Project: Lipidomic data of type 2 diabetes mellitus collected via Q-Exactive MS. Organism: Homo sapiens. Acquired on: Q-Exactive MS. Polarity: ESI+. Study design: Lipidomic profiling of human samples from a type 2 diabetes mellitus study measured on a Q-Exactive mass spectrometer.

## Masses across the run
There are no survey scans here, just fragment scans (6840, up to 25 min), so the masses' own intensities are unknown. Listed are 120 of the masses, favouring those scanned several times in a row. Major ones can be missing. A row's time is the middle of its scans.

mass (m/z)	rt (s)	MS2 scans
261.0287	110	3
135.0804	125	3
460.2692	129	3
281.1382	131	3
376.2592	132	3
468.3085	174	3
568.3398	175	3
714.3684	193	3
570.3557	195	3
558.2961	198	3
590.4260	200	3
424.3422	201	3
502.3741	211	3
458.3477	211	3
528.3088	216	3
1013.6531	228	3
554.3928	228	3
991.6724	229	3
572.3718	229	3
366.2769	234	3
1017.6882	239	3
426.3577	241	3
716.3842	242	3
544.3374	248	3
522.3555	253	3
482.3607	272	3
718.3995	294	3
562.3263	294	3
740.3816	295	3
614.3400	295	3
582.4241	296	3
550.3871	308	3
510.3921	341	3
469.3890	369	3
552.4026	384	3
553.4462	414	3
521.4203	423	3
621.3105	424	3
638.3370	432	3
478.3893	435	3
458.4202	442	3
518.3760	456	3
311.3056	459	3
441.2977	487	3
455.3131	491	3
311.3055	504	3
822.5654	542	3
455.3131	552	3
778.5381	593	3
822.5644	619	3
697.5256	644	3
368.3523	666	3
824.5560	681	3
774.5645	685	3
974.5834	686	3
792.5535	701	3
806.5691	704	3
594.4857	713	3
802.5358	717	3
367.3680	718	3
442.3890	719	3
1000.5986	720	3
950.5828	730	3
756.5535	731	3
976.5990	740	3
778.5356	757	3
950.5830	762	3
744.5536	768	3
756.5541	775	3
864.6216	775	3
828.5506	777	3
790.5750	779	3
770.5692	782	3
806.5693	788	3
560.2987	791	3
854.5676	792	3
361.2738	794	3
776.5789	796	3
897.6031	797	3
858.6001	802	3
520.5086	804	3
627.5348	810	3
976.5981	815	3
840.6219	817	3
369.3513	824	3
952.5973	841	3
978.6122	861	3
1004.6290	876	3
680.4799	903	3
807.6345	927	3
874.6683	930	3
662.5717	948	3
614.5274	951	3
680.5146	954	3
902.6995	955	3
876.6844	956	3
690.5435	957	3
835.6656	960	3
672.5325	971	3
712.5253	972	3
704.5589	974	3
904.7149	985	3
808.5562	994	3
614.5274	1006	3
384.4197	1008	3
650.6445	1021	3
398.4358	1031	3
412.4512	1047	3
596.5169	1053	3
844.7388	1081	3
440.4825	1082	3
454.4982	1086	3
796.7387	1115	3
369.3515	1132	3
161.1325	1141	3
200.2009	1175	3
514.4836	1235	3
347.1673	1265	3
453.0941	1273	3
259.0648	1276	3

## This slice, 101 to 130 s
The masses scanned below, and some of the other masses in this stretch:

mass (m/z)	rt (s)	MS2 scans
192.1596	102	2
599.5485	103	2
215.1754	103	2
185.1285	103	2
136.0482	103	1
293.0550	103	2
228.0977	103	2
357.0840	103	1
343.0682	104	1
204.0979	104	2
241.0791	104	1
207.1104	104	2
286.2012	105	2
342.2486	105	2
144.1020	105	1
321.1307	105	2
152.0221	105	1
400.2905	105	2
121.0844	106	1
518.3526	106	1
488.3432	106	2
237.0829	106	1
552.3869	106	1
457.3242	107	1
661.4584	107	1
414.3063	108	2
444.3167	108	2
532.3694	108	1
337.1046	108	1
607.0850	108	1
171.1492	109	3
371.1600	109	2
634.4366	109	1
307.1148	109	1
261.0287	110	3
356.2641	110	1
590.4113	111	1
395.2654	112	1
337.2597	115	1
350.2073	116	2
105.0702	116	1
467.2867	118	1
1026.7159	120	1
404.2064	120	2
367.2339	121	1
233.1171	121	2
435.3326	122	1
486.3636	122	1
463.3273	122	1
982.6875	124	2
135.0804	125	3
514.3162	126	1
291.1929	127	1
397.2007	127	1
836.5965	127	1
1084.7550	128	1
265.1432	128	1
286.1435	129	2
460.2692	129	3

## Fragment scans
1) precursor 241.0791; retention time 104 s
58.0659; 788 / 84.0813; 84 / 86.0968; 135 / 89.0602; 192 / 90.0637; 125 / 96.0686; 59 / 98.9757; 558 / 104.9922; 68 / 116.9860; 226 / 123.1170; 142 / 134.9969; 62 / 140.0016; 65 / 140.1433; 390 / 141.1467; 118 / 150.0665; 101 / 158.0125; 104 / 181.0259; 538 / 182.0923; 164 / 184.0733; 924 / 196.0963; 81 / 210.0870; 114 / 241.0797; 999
By mass alone: 89.0602 C4H9O2+, 86.0968 C5H12N+, 84.0813 C5H10N+.

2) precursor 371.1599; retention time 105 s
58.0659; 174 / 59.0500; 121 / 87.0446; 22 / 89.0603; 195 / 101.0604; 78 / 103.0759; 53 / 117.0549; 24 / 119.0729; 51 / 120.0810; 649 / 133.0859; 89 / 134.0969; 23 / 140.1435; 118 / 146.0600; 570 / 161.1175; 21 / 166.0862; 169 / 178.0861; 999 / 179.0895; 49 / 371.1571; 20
Likely COC(=O)NC(Cc1ccccc1)C(=O)NC(Cc1ccccc1)C(=O)O or a close isomer (C20H22N2O5, [M+H]+). Estimated probability 0.75.
Annotated peaks: m/z 58.0659 C3H8N+; m/z 59.0500 C3H7O+; m/z 101.0604 C5H9O2+; m/z 103.0759 C5H11O2+; m/z 120.0810 C8H10N+; m/z 146.0600 C9H8NO+; m/z 166.0862 C9H12NO2+; m/z 178.0861 C10H12NO2+; m/z 371.1571 C20H23N2O5+ (precursor)

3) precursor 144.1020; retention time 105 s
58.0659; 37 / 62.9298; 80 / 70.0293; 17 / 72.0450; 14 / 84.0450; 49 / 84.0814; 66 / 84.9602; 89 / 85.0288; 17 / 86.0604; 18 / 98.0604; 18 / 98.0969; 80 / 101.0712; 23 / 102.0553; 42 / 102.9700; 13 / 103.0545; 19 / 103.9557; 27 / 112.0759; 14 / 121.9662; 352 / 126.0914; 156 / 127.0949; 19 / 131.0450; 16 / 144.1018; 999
Ion formula C7H14NO2+; adduct and structure open.

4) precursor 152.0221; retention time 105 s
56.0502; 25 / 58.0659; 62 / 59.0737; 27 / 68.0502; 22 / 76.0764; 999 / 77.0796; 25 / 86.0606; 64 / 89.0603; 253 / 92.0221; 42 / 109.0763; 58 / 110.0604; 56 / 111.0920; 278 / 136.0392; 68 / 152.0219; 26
Best ion formula, uncertain: C4H7KN3O+. This ion alone may not settle the call. Some main peaks are unassigned, so the spectrum may be mixed.

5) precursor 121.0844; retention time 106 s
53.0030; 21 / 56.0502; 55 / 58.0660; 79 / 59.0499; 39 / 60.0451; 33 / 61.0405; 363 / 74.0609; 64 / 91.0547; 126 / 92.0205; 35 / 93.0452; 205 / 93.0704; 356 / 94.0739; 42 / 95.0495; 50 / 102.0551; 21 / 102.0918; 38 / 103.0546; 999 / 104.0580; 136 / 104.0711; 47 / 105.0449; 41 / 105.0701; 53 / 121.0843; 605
Unassigned.

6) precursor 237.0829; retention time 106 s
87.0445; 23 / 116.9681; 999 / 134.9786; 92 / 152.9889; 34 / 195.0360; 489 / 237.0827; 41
Likely inorganic or metal-containing ion. Estimated probability 0.93.

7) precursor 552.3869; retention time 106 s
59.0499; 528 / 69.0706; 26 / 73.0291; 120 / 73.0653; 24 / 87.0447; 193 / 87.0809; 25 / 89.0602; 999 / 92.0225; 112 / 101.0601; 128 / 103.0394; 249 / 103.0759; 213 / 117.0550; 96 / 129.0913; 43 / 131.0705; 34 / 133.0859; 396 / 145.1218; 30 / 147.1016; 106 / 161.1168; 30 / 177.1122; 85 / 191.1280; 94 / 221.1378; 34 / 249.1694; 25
By mass alone: 147.1016 C7H15O3+, 133.0859 C6H13O3+, 117.0550 C5H9O3+, 103.0759 C5H11O2+, 103.0394 C4H7O3+, 101.0601 C5H9O2+, 89.0602 C4H9O2+, 87.0447 C4H7O2+, 73.0291 C3H5O2+.

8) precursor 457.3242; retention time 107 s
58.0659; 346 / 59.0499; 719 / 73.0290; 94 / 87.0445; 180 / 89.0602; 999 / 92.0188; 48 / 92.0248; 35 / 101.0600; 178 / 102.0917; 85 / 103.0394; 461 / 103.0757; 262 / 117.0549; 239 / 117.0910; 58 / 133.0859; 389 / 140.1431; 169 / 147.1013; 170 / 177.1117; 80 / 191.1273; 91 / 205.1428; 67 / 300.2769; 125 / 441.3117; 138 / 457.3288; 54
By mass alone: 133.0859 C6H13O3+, 117.0910 C6H13O2+, 117.0549 C5H9O3+, 103.0757 C5H11O2+, 103.0394 C4H7O3+, 102.0917 C5H12NO+, 101.0600 C5H9O2+, 89.0602 C4H9O2+, 87.0445 C4H7O2+, 73.0290 C3H5O2+.

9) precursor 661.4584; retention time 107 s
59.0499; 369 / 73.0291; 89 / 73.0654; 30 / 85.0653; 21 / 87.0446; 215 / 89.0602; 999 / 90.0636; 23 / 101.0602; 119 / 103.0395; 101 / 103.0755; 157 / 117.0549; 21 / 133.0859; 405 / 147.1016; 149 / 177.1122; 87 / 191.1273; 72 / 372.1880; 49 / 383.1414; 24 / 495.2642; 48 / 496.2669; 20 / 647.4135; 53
By mass alone: 147.1016 C7H15O3+, 133.0859 C6H13O3+, 103.0755 C5H11O2+, 103.0395 C4H7O3+, 101.0602 C5H9O2+, 89.0602 C4H9O2+, 87.0446 C4H7O2+, 73.0291 C3H5O2+.

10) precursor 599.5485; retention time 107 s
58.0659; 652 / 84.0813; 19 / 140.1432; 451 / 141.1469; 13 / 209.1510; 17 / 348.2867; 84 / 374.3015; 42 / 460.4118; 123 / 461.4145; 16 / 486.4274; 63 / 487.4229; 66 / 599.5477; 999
Best ion formula, uncertain: C35H67N8+. Estimated probability 0.70.
Annotated peaks: m/z 58.0659 C3H8N+; m/z 140.1432 C9H18N+; m/z 599.5477 C35H67N8+ (precursor)
Candidates for C35H66N8 [M+H]+, with the chance of each: CC(C)(C)CC(C)(C)Nc1nc2nc(n1)N(C1CC(C)(C)NC(C)(C)C1)CCCCCCN2C1CC(C)(C)NC(C)(C)C1 0.16; Cc1nc(NC2CCCCC2)nc(N(CCCCCCN(C)C2CC(C)(C)NC(C)(C)C2)C2CC(C)(C)NC(C)(C)C2)n1 0.10; other 0.74

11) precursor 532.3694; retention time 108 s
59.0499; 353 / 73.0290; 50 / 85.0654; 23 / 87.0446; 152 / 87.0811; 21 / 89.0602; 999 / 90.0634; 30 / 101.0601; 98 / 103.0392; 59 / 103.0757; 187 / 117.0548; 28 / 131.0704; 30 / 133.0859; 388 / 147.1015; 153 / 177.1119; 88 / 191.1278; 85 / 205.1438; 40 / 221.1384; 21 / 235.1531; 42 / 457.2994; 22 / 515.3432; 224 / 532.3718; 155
Ion C24H54NO11+, likely [M+NH4]+ of C24H50O11; structure open. Estimated probability 0.88.
Annotated peaks: m/z 59.0499 C3H7O+; m/z 73.0290 C3H5O2+; m/z 87.0446 C4H7O2+; m/z 89.0602 C4H9O2+; m/z 101.0601 C5H9O2+; m/z 103.0392 C4H7O3+; m/z 103.0757 C5H11O2+; m/z 133.0859 C6H13O3+; m/z 147.1015 C7H15O3+; m/z 177.1119 C8H17O4+; m/z 191.1278 C9H19O4+; m/z 205.1438 C10H21O4+; m/z 515.3432 C24H51O11+ (loss of NH3); m/z 532.3718 C24H54NO11+ (precursor)
Candidates for C24H50O11 [M+NH4]+, with the chance of each: COCCOCCOCCOCCOCCOCCOCCOCCOCCOCCOC(C)C 0.17; other 0.83

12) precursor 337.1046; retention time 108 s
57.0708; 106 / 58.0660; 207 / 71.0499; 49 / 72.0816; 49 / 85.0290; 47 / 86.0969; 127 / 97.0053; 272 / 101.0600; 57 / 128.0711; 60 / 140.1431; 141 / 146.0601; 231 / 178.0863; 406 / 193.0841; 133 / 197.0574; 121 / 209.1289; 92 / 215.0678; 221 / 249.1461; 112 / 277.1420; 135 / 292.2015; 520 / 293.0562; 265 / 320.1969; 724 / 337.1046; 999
By mass alone: 146.0601 C9H8NO+, 128.0711 C6H10NO2+, 101.0600 C5H9O2+, 86.0969 C5H12N+, 85.0290 C4H5O2+, 71.0499 C4H7O+.

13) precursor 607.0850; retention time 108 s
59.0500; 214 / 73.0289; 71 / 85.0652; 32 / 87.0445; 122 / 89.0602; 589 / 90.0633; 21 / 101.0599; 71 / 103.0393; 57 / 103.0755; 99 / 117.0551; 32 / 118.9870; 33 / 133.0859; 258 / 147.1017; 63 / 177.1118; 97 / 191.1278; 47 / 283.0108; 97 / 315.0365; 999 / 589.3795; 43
By mass alone: 147.1017 C7H15O3+, 133.0859 C6H13O3+, 103.0755 C5H11O2+, 103.0393 C4H7O3+, 101.0599 C5H9O2+, 89.0602 C4H9O2+, 87.0445 C4H7O2+, 73.0289 C3H5O2+. Formula candidates: C16H23N4O21+, score 0.09.

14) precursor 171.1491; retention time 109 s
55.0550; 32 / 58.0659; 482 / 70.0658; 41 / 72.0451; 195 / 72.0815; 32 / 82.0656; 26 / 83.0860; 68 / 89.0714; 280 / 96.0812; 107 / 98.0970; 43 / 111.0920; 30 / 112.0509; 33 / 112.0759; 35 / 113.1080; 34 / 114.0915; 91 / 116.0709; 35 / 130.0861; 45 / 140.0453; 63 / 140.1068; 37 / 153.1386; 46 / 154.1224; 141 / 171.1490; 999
Ion C9H19N2O+, likely [M+H]+ of C9H18N2O; structure open. Estimated probability 0.83.
Annotated peaks: m/z 55.0550 C4H7+; m/z 58.0659 C3H8N+; m/z 70.0658 C4H8N+; m/z 72.0451 C3H6NO+ (loss of C6H13N); m/z 72.0815 C4H10N+ (loss of C5H9NO); m/z 82.0656 C5H8N+ (loss of C4H11NO); m/z 83.0860 C6H11+ (loss of C3H8N2O); m/z 89.0714 C3H9N2O+ (loss of C6H10); m/z 96.0812 C6H10N+ (loss of C3H9NO); m/z 98.0970 C6H12N+ (loss of C3H7NO); m/z 111.0920 C6H11N2+ (loss of C3H8O); m/z 112.0759 C6H10NO+ (loss of C3H9N); m/z 113.1080 C6H13N2+ (loss of C3H6O); m/z 114.0915 C6H12NO+ (loss of C3H7N); m/z 140.1068 C8H14NO+ (loss of CH5N); m/z 153.1386 C9H17N2+ (loss of H2O); m/z 154.1224 C9H16NO+ (loss of NH3); m/z 171.1490 C9H19N2O+ (precursor)
Candidates for C9H18N2O [M+H]+, with the chance of each: CC1(C)CC(=NO)CC(C)(C)N1 0.10; other 0.90

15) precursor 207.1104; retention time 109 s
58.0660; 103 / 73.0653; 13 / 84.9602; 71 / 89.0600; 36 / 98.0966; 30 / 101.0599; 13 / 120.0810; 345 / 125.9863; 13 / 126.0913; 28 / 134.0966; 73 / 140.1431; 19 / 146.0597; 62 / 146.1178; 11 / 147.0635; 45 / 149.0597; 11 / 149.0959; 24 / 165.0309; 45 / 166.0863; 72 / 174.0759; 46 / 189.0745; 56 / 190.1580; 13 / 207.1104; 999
Ion C9H16N2NaO2+, likely [M+Na]+ of C9H16N2O2; structure open. This ion alone may not settle the call. Estimated probability 0.78.
Annotated peaks: m/z 58.0660 C3H8N+; m/z 98.0966 C6H12N+; m/z 120.0810 C8H10N+; m/z 126.0913 C7H12NO+ (loss of C2H4NNaO); m/z 134.0966 C9H12N+; m/z 166.0863 C9H12NO2+; m/z 207.1104 C9H16N2NaO2+ (precursor)

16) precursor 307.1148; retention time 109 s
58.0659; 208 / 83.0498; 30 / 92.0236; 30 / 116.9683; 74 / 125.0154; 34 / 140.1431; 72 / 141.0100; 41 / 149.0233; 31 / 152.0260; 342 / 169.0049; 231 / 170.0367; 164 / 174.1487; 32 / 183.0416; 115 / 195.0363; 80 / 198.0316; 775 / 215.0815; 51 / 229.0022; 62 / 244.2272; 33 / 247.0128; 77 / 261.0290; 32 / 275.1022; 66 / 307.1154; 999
Probably not a sample metabolite as such: calcium adduct ion, CaC8H24N2O6Na+. Estimated probability 0.55.

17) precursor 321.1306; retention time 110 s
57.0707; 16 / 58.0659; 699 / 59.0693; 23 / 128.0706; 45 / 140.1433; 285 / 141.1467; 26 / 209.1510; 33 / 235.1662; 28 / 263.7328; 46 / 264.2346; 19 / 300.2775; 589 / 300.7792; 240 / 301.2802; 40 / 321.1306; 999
Best ion formula, uncertain: C12H26KO7+. This ion alone may not settle the call. Some main peaks are unassigned, so the spectrum may be mixed.

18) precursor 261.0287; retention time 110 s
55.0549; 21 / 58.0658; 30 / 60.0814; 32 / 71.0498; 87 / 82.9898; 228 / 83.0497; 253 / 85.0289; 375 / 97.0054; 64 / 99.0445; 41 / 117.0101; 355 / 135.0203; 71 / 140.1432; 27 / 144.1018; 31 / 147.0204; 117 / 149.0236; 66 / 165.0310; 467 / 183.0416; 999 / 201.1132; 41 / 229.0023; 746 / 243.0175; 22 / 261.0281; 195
Probably not a sample metabolite as such: calcium adduct ion, CaC8H13O7+. Estimated probability 0.67.

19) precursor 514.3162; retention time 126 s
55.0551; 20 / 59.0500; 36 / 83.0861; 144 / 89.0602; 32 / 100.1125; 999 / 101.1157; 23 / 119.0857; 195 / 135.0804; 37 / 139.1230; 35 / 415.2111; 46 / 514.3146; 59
Best ion formula, uncertain: C30H44NO6+. Estimated probability 0.81.
Annotated peaks: m/z 83.0861 C6H11+; m/z 100.1125 C6H14N+; m/z 119.0857 C9H11+; m/z 514.3146 C30H44NO6+ (precursor)

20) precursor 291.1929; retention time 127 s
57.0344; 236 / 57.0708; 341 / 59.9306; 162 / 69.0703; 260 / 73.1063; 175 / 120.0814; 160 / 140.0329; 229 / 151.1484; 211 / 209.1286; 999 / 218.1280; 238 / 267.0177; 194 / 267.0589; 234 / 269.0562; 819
By mass alone: 151.1484 C11H19+, 69.0703 C5H9+.

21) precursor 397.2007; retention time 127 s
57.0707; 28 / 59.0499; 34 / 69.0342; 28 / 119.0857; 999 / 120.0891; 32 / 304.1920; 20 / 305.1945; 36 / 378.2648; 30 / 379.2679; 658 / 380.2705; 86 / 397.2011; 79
Best ion formula, uncertain: C24H29O5+. Estimated probability 0.80.
Annotated peaks: m/z 119.0857 C9H11+; m/z 397.2011 C24H29O5+ (precursor)
Candidates for C24H30O6 [M+H-H2O]+, with the chance of each: Austinoneol, C=C1C2(C)CC3=C(C)C4(C=CC(=O)OC4(C)C)CCC3(C)C1(C(=O)OC)C(=O)C2O 0.10; other 0.90

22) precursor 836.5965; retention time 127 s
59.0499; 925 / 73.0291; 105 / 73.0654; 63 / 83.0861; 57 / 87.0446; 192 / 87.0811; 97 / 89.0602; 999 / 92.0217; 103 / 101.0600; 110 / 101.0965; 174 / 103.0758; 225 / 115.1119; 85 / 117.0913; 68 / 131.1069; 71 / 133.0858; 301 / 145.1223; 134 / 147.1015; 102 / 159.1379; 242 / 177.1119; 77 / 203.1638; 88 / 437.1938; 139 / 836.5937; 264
Ion C40H86NO16+, likely [M+NH4]+ of C40H82O16; structure open. Estimated probability 0.82.
Annotated peaks: m/z 59.0499 C3H7O+; m/z 73.0291 C3H5O2+; m/z 73.0654 C4H9O+; m/z 83.0861 C6H11+; m/z 87.0446 C4H7O2+; m/z 87.0811 C5H11O+; m/z 89.0602 C4H9O2+; m/z 101.0600 C5H9O2+; m/z 101.0965 C6H13O+; m/z 103.0758 C5H11O2+; m/z 115.1119 C7H15O+; m/z 117.0913 C6H13O2+; m/z 131.1069 C7H15O2+; m/z 133.0858 C6H13O3+; m/z 145.1223 C8H17O2+; m/z 147.1015 C7H15O3+; m/z 159.1379 C9H19O2+; m/z 177.1119 C8H17O4+; m/z 836.5937 C40H86NO16+ (precursor)

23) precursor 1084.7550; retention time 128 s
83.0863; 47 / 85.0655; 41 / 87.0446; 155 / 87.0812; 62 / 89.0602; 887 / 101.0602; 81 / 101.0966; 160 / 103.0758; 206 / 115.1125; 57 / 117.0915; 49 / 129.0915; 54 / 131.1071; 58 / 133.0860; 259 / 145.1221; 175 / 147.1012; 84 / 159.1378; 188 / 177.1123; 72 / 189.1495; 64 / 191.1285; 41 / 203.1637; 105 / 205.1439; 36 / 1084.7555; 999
By mass alone: 133.0860 C6H13O3+, 131.1071 C7H15O2+, 129.0915 C7H13O2+, 117.0915 C6H13O2+, 115.1125 C7H15O+, 103.0758 C5H11O2+, 101.0966 C6H13O+, 101.0602 C5H9O2+, 89.0602 C4H9O2+, 87.0812 C5H11O+, 87.0446 C4H7O2+, 83.0863 C6H11+.

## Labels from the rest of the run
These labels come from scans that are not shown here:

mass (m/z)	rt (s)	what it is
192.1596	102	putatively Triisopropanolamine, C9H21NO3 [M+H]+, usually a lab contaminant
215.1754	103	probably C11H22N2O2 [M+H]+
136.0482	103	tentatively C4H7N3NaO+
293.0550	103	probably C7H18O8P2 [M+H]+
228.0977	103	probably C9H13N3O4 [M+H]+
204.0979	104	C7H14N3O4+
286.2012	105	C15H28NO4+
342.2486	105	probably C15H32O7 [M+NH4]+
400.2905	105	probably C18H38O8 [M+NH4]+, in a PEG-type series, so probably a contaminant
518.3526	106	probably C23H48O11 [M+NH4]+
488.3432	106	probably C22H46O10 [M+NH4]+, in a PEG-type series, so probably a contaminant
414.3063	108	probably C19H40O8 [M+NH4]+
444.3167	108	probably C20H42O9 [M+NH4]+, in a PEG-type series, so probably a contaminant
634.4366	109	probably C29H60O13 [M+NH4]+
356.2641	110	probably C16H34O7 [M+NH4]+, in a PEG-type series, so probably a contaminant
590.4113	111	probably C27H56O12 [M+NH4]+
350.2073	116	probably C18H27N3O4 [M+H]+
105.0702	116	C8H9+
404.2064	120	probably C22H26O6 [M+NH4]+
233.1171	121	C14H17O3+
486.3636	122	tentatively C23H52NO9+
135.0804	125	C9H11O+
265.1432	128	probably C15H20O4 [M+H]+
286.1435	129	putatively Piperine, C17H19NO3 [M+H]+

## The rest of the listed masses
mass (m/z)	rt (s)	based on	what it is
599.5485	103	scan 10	tentatively C35H67N8+
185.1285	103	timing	probably [M+H]+ of the molecule that gives 207.1104 (C9H16N2O2)
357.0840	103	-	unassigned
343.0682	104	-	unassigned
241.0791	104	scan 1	unassigned
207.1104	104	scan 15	probably C9H16N2O2 [M+Na]+
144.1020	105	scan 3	probably C7H14NO2+
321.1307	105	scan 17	tentatively C12H26KO7+ (the spectrum may be mixed)
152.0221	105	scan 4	tentatively C4H7KN3O+ (the spectrum may be mixed)
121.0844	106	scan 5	unassigned
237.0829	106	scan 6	probably an inorganic or metal-containing ion
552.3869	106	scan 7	unassigned
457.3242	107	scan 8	unassigned
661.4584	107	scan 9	unassigned
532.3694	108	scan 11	probably C24H50O11 [M+NH4]+, in a PEG-type series, so probably a contaminant
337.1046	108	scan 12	unassigned
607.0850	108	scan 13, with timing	probably [2M+Na]+ of the molecule that gives 293.0550 (C7H18O8P2)
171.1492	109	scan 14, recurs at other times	probably C9H18N2O [M+H]+ (perhaps background, or a peak's tail)
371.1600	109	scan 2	likely COC(=O)NC(Cc1ccccc1)C(=O)NC(Cc1ccccc1)C(=O)O or an isomer, C20H22N2O5 [M+H]+
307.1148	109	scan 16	probably a calcium adduct ion
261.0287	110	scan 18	probably a calcium adduct ion
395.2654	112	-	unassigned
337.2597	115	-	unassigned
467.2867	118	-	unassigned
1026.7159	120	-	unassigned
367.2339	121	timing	probably [M+NH4]+ of the molecule that gives 350.2073 (C18H27N3O4)
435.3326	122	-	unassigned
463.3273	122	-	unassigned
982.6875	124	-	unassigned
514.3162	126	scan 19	tentatively C30H44NO6+
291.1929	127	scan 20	unassigned
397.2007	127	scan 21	tentatively C24H29O5+
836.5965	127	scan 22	probably C40H82O16 [M+NH4]+
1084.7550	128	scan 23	unassigned
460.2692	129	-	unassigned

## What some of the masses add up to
- At 103 s, 2 masses probably come from one molecule, C7H18O8P2: 293.0550 [M+H]+ and 607.0850 [2M+Na]+.
- At 104 s, 2 masses probably come from one molecule, C9H16N2O2: 207.1104 [M+Na]+ and 185.1285 [M+H]+.
- At 116 s, 2 masses probably come from one molecule, C18H27N3O4: 350.2073 [M+H]+ and 367.2339 [M+NH4]+.